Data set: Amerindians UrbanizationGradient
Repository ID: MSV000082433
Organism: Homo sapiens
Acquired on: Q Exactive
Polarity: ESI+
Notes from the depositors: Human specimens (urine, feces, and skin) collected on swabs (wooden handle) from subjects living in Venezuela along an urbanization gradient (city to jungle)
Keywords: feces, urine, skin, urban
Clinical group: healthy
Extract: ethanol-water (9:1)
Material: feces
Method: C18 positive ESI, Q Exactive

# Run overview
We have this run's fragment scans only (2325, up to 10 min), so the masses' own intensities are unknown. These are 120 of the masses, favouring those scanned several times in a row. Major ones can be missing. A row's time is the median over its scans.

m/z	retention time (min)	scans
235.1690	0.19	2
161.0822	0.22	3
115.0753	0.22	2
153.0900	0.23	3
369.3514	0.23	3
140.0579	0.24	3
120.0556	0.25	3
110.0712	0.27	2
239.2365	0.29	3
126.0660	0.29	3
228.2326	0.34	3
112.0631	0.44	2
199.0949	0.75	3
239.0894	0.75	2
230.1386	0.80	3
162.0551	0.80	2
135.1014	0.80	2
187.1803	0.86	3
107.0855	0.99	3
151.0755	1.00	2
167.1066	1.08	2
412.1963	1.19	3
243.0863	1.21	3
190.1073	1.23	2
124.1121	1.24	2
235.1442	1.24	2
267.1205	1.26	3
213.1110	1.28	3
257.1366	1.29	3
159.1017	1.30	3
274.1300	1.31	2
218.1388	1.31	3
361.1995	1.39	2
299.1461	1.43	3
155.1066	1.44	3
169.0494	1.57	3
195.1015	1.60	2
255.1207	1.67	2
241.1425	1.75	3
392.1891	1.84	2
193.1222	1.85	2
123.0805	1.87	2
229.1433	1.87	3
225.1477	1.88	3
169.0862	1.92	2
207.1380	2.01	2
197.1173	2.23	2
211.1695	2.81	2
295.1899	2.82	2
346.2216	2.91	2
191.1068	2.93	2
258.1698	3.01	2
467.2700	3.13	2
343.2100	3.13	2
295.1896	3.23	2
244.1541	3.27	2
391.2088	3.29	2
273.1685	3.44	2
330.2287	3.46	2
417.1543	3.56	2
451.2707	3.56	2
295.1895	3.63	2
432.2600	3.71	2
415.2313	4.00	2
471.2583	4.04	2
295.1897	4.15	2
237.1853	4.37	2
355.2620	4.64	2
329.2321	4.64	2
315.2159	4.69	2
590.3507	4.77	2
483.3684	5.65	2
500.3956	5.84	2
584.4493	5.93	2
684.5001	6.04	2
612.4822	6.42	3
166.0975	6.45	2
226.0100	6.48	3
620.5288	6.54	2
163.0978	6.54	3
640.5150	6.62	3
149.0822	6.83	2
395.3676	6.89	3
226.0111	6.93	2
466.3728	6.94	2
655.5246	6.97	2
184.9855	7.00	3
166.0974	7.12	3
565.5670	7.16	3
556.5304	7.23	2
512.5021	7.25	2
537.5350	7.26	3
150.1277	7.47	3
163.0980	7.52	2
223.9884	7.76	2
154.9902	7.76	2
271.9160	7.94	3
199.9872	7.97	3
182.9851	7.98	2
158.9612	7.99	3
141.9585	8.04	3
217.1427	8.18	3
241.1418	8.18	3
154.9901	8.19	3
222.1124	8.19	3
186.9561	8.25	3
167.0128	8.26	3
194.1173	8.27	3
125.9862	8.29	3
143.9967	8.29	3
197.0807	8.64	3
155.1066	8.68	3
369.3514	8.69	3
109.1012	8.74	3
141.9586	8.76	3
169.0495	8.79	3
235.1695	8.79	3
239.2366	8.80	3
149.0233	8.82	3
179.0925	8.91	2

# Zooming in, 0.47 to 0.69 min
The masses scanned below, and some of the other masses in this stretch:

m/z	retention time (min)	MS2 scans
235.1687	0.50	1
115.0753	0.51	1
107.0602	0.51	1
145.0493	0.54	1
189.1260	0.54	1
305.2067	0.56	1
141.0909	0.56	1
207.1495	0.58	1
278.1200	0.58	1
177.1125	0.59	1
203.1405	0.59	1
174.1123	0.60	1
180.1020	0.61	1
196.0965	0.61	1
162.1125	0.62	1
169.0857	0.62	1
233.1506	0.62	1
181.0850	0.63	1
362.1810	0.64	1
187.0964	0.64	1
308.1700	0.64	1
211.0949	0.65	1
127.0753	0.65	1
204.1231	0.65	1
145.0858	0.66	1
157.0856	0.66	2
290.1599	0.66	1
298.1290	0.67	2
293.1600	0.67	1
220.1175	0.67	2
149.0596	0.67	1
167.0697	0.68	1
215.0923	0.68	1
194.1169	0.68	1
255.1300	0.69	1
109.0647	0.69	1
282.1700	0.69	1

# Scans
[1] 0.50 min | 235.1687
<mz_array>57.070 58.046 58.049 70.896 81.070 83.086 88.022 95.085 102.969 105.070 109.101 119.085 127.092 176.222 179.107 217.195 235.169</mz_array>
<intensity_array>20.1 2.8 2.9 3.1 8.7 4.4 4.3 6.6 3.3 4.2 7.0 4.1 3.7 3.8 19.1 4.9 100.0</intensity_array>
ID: Assigned ions: 179.107 C11H15O2+, 81.070 C6H9+, 57.070 C4H9+. Likely 3,5-Ditert-butyl-4-hydroxybenzaldehyde, CC(C)(C)c1cc(C=O)cc(C(C)(C)C)c1O or a close isomer (C15H22O2, [M+H]+). Confidence 0.79.
Chance of each structure for C15H22O2 [M+H]+:
3,5-Ditert-butyl-4-hydroxybenzaldehyde, CC(C)(C)c1cc(C=O)cc(C(C)(C)C)c1O 48%
3,5-Di-tert-butylsalicylaldehyde, CC(C)(C)c1cc(C=O)c(O)c(C(C)(C)C)c1 9%
other 43%

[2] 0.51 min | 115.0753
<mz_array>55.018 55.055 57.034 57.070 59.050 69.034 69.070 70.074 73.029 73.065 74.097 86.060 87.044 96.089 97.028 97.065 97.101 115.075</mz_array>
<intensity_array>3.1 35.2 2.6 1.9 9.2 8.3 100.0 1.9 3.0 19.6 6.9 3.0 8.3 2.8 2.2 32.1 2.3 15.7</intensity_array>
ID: Fragments: 97.065 C6H9O+, 73.065 C4H9O+, 69.070 C5H9+, 69.034 C4H5O+, 59.050 C3H7O+, 55.055 C4H7+. Level 3: related to the [M+H]+ ion of Mevalolactone, CC1(O)CCOC(=O)C1, with -O (-15.9949 Da). 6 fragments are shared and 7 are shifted. Ion C6H11O2+, neutral C6H10O2. Suggests one oxygen fewer (a deoxy form).

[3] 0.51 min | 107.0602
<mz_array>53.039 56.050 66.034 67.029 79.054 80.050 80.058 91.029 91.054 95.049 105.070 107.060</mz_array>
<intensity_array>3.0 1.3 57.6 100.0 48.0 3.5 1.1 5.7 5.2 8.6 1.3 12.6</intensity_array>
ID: Peaks explained: 91.029 C5H3N2+, 67.029 C3H3N2+, 66.034 C4H4N+. Ion formula C6H7N2+; adduct and structure open. Confidence 1.00.

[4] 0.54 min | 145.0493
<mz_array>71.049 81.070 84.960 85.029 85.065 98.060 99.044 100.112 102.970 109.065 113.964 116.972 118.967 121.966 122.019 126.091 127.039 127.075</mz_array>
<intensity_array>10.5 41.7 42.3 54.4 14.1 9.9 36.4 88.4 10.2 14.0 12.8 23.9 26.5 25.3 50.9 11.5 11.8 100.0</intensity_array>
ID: Fragment formulas: 127.039 C6H7O3+, 99.044 C5H7O2+, 85.029 C4H5O2+. Ion formula probably C6H9O4+. Some main peaks are unassigned, so the spectrum may be mixed.

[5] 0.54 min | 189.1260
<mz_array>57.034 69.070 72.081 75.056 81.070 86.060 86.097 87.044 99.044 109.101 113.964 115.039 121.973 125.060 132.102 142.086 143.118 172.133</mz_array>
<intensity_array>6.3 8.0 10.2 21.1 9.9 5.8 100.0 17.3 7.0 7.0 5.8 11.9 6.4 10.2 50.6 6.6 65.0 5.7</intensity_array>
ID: Fragments with one fitting formula: 109.101 C8H13+, 81.070 C6H9+, 69.070 C5H9+, 57.034 C3H5O+.

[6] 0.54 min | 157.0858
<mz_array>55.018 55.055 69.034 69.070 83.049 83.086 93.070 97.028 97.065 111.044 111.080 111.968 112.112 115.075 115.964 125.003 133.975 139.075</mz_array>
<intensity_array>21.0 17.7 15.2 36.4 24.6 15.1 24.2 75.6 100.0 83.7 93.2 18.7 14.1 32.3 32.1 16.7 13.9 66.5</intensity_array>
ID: Fragment formulas: 139.075 C8H11O2+, 111.080 C7H11O+, 111.044 C6H7O2+, 97.065 C6H9O+, 97.028 C5H5O2+, 69.070 C5H9+. Ion formula C8H13O3+; adduct and structure open. Confidence 1.00.

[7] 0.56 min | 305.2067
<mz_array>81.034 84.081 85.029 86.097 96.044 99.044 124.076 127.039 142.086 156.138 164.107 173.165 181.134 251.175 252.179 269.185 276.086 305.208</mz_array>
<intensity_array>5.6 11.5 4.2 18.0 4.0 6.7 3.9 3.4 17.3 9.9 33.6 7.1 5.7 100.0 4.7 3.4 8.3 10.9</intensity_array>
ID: Assigned ions: 251.175 C14H23N2O2+, 164.107 C10H14NO+, 142.086 C7H12NO2+, 86.097 C5H12N+. Formula only (level 4): C14H28N2O5, [M+H]+.

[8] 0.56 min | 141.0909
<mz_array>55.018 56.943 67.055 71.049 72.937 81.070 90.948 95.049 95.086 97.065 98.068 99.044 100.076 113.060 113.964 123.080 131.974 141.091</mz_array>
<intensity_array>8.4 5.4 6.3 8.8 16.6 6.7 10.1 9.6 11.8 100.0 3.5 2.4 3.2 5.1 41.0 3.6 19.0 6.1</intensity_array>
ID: Assigned product ions: 97.065 C6H9O+, 95.086 C7H11+. Ion formula C8H13O2+; adduct and structure open. Possibly formed in the source. Confidence 0.99.

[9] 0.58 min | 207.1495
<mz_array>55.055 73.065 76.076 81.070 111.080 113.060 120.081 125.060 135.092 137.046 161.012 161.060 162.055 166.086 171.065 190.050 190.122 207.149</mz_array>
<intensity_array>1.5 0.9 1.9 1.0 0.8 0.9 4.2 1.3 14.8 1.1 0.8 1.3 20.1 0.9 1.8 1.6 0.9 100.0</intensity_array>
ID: Ion formula probably C12H19N2O+. The call may need more than this one scan.

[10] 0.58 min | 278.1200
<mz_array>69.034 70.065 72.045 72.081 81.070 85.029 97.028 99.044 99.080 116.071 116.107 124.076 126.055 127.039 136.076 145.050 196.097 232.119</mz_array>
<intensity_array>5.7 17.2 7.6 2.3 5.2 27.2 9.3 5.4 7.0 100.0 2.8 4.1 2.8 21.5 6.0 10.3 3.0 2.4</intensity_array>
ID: Fragments with one fitting formula: 116.071 C5H10NO2+, 85.029 C4H5O2+, 72.045 C3H6NO+, 70.065 C4H8N+, 69.034 C4H5O+.

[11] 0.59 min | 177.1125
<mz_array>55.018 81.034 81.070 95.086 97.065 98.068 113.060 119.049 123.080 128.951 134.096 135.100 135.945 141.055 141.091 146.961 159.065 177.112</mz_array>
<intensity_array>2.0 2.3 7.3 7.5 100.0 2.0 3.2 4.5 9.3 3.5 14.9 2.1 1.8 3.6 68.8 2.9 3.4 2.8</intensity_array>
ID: Assigned ions: 141.091 C8H13O2+, 97.065 C6H9O+. C8H17O4+; most likely C8H16O4 as [M+H]+. No structure assigned. Confidence 0.96.
Chance of each structure for C8H16O4 [M+H]+:
CC(O)C1(O)CCC(O)OC1C (in silico) 18%
2,3-Dihydropyrenophorolic acid, CC(O)CCC(O)CCC(=O)O 4%
other 78%

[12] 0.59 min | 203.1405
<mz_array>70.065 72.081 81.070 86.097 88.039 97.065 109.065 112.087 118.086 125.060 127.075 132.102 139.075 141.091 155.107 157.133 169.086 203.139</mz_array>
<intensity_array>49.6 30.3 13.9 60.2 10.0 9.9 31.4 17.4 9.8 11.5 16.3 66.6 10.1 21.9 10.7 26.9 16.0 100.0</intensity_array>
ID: Fragments with one fitting formula: 88.039 C3H6NO2+, 86.097 C5H12N+, 81.070 C6H9+, 72.081 C4H10N+, 70.065 C4H8N+.

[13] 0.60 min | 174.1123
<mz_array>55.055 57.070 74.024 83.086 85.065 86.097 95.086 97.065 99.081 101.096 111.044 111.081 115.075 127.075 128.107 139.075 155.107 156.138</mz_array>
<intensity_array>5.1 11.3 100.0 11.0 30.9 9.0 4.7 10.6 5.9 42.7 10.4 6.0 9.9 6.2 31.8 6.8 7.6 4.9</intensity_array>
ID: Peaks explained: 128.107 C7H14NO+, 101.096 C6H13O+, 74.024 C2H4NO2+. C8H16NO3+; most likely C8H15NO3 as [M+H]+. No structure assigned. Confidence 0.97. Class: Carboxylic acids and derivatives.
Chance of each structure for C8H15NO3 [M+H]+:
2-amino-4-oxooctanoic acid, CCCCC(=O)CC(N)C(=O)O 12%
CC(C)CC(=O)CC(N)C(=O)O (in silico) 4%
other 84%

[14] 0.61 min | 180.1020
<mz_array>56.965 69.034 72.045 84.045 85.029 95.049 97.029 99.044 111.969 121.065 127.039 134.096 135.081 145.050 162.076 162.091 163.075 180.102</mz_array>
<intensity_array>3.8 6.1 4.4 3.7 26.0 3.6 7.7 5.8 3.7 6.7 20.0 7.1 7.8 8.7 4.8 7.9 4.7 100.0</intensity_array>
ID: Precursor loses NH3 to 163.075, H2O to 162.091, CH2O2 to 134.096. Fragments with one fitting formula: 134.096 C9H12N+, 97.029 C5H5O2+, 85.029 C4H5O2+, 72.045 C3H6NO+, 69.034 C4H5O+.

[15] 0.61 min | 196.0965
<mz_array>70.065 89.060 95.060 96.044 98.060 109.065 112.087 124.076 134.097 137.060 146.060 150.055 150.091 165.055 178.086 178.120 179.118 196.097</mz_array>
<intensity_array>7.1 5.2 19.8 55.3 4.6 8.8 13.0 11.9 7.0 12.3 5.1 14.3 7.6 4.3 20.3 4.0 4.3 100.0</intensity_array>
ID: Assigned ions: 178.086 C10H12NO2+, 150.055 C8H8NO2+, 137.060 C8H9O2+, 96.044 C5H6NO+. C10H14NO3+; most likely C10H13NO3 as [M+H]+. No structure assigned. Confidence 0.76.

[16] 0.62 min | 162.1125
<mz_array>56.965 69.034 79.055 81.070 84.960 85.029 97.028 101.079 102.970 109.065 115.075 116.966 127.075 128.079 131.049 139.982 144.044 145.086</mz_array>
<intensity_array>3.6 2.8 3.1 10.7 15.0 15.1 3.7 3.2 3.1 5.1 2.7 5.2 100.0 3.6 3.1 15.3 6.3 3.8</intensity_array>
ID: Fragment formulas: 127.075 C7H11O2+, 85.029 C4H5O2+, 81.070 C6H9+. C7H16NO3+; most likely C7H12O3 as [M+NH4]+. No structure assigned. Confidence 0.93.

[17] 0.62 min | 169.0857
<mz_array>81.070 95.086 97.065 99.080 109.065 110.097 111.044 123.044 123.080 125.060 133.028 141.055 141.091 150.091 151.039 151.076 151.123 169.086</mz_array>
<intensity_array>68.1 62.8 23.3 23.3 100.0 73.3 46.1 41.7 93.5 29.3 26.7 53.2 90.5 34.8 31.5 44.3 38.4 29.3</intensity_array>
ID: Fragment formulas: 141.091 C8H13O2+, 109.065 C7H9O+. C9H13O3+; most likely C9H12O3 as [M+H]+. No structure assigned. Confidence 0.90.

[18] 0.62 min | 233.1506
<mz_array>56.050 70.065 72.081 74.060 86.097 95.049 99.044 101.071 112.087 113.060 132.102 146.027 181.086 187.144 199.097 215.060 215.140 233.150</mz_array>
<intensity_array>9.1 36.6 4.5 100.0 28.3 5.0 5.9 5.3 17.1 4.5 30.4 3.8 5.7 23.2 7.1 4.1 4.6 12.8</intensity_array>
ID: Assigned product ions: 132.102 C6H14NO2+, 74.060 C3H8NO+, 70.065 C4H8N+. C10H21N2O4+; most likely C10H20N2O4 as [M+H]+. No structure assigned. Confidence 0.93. Class: Carboxylic acids and derivatives.

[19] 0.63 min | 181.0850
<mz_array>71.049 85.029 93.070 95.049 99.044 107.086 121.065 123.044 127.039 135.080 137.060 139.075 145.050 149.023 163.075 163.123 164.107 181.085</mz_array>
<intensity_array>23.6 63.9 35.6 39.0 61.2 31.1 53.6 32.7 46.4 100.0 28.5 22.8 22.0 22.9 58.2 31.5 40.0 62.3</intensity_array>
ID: Precursor loses H2O to 163.075, C2H2O to 139.075, C2H4O2 to 121.065, C2H2O3 to 107.086. Fragments with one fitting formula: 107.086 C8H11+, 93.070 C7H9+, 85.029 C4H5O2+, 71.049 C4H7O+.

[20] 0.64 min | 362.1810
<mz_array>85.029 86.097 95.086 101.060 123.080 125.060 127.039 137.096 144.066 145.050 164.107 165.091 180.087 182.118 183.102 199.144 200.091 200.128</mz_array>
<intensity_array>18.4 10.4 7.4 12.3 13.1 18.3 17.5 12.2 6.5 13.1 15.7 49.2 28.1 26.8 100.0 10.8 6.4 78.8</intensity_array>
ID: Assigned product ions: 200.128 C10H18NO3+, 183.102 C10H15O3+, 180.087 C6H14NO5+, 165.091 C10H13O2+. Ion formula C16H28NO8+; adduct and structure open. Confidence 0.98.

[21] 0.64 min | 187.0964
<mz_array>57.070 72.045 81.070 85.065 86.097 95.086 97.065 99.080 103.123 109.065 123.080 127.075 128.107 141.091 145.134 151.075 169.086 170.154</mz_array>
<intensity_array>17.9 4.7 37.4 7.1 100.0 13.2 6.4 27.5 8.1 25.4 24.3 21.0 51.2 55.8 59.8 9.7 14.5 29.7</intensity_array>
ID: Precursor loses H2O to 169.086, CH2O2 to 141.091, C2H4O2 to 127.075. Fragments with one fitting formula: 95.086 C7H11+, 85.065 C5H9O+, 81.070 C6H9+, 57.070 C4H9+.

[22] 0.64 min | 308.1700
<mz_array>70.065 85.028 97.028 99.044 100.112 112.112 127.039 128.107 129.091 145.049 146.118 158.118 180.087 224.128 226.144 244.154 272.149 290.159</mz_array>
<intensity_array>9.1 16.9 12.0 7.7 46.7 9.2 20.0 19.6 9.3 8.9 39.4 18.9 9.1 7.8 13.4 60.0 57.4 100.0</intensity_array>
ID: Fragment formulas: 290.159 C13H24NO6+, 272.149 C13H22NO5+, 244.154 C12H22NO4+. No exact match. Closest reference: a known compound, CC(C)(C)C(N)C(=O)OCC(=O)C(O)C(O)C(O)CO ([M+H]+ 294.1547), shifted by +14.0157 (+CH2). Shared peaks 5, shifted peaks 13. That gives C13H25NO7 ([M+H]+). The scaffold is a hypothesis.

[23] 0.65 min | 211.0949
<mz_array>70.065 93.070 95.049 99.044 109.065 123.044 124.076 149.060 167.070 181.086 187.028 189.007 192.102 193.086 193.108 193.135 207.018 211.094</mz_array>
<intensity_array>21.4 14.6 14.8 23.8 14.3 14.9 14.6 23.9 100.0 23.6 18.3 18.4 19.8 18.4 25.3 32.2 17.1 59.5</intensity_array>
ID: Fragments with one fitting formula: 109.065 C7H9O+, 99.044 C5H7O2+, 93.070 C7H9+, 70.065 C4H8N+.

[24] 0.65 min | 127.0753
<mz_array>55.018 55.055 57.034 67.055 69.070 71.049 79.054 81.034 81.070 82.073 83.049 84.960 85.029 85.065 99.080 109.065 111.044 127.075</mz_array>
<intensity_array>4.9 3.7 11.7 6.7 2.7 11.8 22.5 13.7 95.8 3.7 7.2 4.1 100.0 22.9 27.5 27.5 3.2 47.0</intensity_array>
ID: Elutes with scan 16, and the two masses fit one molecule, C7H12O3, as [M+NH4]+ there and [M+H-H2O]+ here. The ion is then C7H11O2+.

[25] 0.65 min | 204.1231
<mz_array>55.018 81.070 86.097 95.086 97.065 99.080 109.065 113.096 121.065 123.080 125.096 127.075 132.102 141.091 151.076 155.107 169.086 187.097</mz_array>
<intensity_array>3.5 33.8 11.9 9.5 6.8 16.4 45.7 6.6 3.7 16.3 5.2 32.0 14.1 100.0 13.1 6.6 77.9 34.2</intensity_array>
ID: Ion formula C9H18NO4+; adduct and structure open. Confidence 1.00.

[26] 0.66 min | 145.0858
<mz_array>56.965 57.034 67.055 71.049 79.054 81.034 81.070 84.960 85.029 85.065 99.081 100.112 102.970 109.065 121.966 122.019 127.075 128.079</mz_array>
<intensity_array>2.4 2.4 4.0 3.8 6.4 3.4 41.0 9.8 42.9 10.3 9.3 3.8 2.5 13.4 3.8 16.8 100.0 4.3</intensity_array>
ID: Elutes with scan 16, and together they fit one molecule, C7H12O3, as [M+NH4]+ there and [M+H]+ here. So this ion is probably C7H13O3+.
Chance of each structure for C7H12O3 [M+H]+:
3-(oxolan-2-yl)propanoic acid, O=C(O)CCC1CCCO1 6%
5-(2-hydroxypropyl)oxolan-2-one, CC(O)CC1CCC(=O)O1 4%
other 90%

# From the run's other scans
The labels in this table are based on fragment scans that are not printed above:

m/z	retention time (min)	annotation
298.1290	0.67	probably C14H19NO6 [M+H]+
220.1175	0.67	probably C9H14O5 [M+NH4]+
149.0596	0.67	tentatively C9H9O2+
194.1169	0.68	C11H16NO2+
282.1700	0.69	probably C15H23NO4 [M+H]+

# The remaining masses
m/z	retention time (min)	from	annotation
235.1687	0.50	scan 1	likely 3,5-Ditert-butyl-4-hydroxybenzaldehyde or an isomer, C15H22O2 [M+H]+, usually a lab contaminant
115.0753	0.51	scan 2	probably C6H10O2 [M+H]+
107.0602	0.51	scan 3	C6H7N2+
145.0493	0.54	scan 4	tentatively C6H9O4+ (the spectrum may be mixed)
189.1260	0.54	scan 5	not assigned
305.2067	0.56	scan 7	probably C14H28N2O5 [M+H]+
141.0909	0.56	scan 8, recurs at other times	C8H13O2+ (perhaps background, or a peak's tail)
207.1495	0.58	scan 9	tentatively C12H19N2O+
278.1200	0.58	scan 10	not assigned
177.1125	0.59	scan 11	probably C8H16O4 [M+H]+
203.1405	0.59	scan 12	not assigned
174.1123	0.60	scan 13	probably C8H15NO3 [M+H]+
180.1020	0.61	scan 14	not assigned
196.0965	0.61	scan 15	probably C10H13NO3 [M+H]+
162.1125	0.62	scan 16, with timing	probably [M+NH4]+ of the molecule that gives 145.0858 (C7H12O3)
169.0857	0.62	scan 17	probably C9H12O3 [M+H]+
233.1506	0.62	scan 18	probably C10H20N2O4 [M+H]+
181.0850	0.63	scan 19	not assigned
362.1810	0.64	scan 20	C16H28NO8+
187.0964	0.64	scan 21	not assigned
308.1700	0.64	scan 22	probably C13H25NO7 [M+H]+
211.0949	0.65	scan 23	not assigned
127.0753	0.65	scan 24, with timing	probably [M+H-H2O]+ of the molecule that gives 145.0858 (C7H12O3)
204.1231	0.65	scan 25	C9H18NO4+
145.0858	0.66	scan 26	probably C7H12O3 [M+H]+
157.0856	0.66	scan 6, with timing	probably [M+H-NH3]+ of the molecule that gives 174.1123 (C8H15NO3)
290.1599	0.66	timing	probably [M+H-H2O]+ of the molecule that gives 308.1700 (C13H25NO7)
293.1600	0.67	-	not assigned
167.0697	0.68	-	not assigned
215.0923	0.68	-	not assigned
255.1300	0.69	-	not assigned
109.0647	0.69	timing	probably [M+H-2H2O]+ of the molecule that gives 145.0858 (C7H12O3)

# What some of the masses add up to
- At 0.60 min, 2 masses probably come from one molecule, C8H15NO3: 174.1123 [M+H]+ and 157.0856 [M+H-NH3]+.
- At 0.64 min, 2 masses probably come from one molecule, C13H25NO7: 308.1700 [M+H]+ and 290.1599 [M+H-H2O]+.
- At 0.66 min, 4 masses probably come from one molecule, C7H12O3: 145.0858 [M+H]+, 162.1125 [M+NH4]+, 127.0753 [M+H-H2O]+ and 109.0647 [M+H-2H2O]+.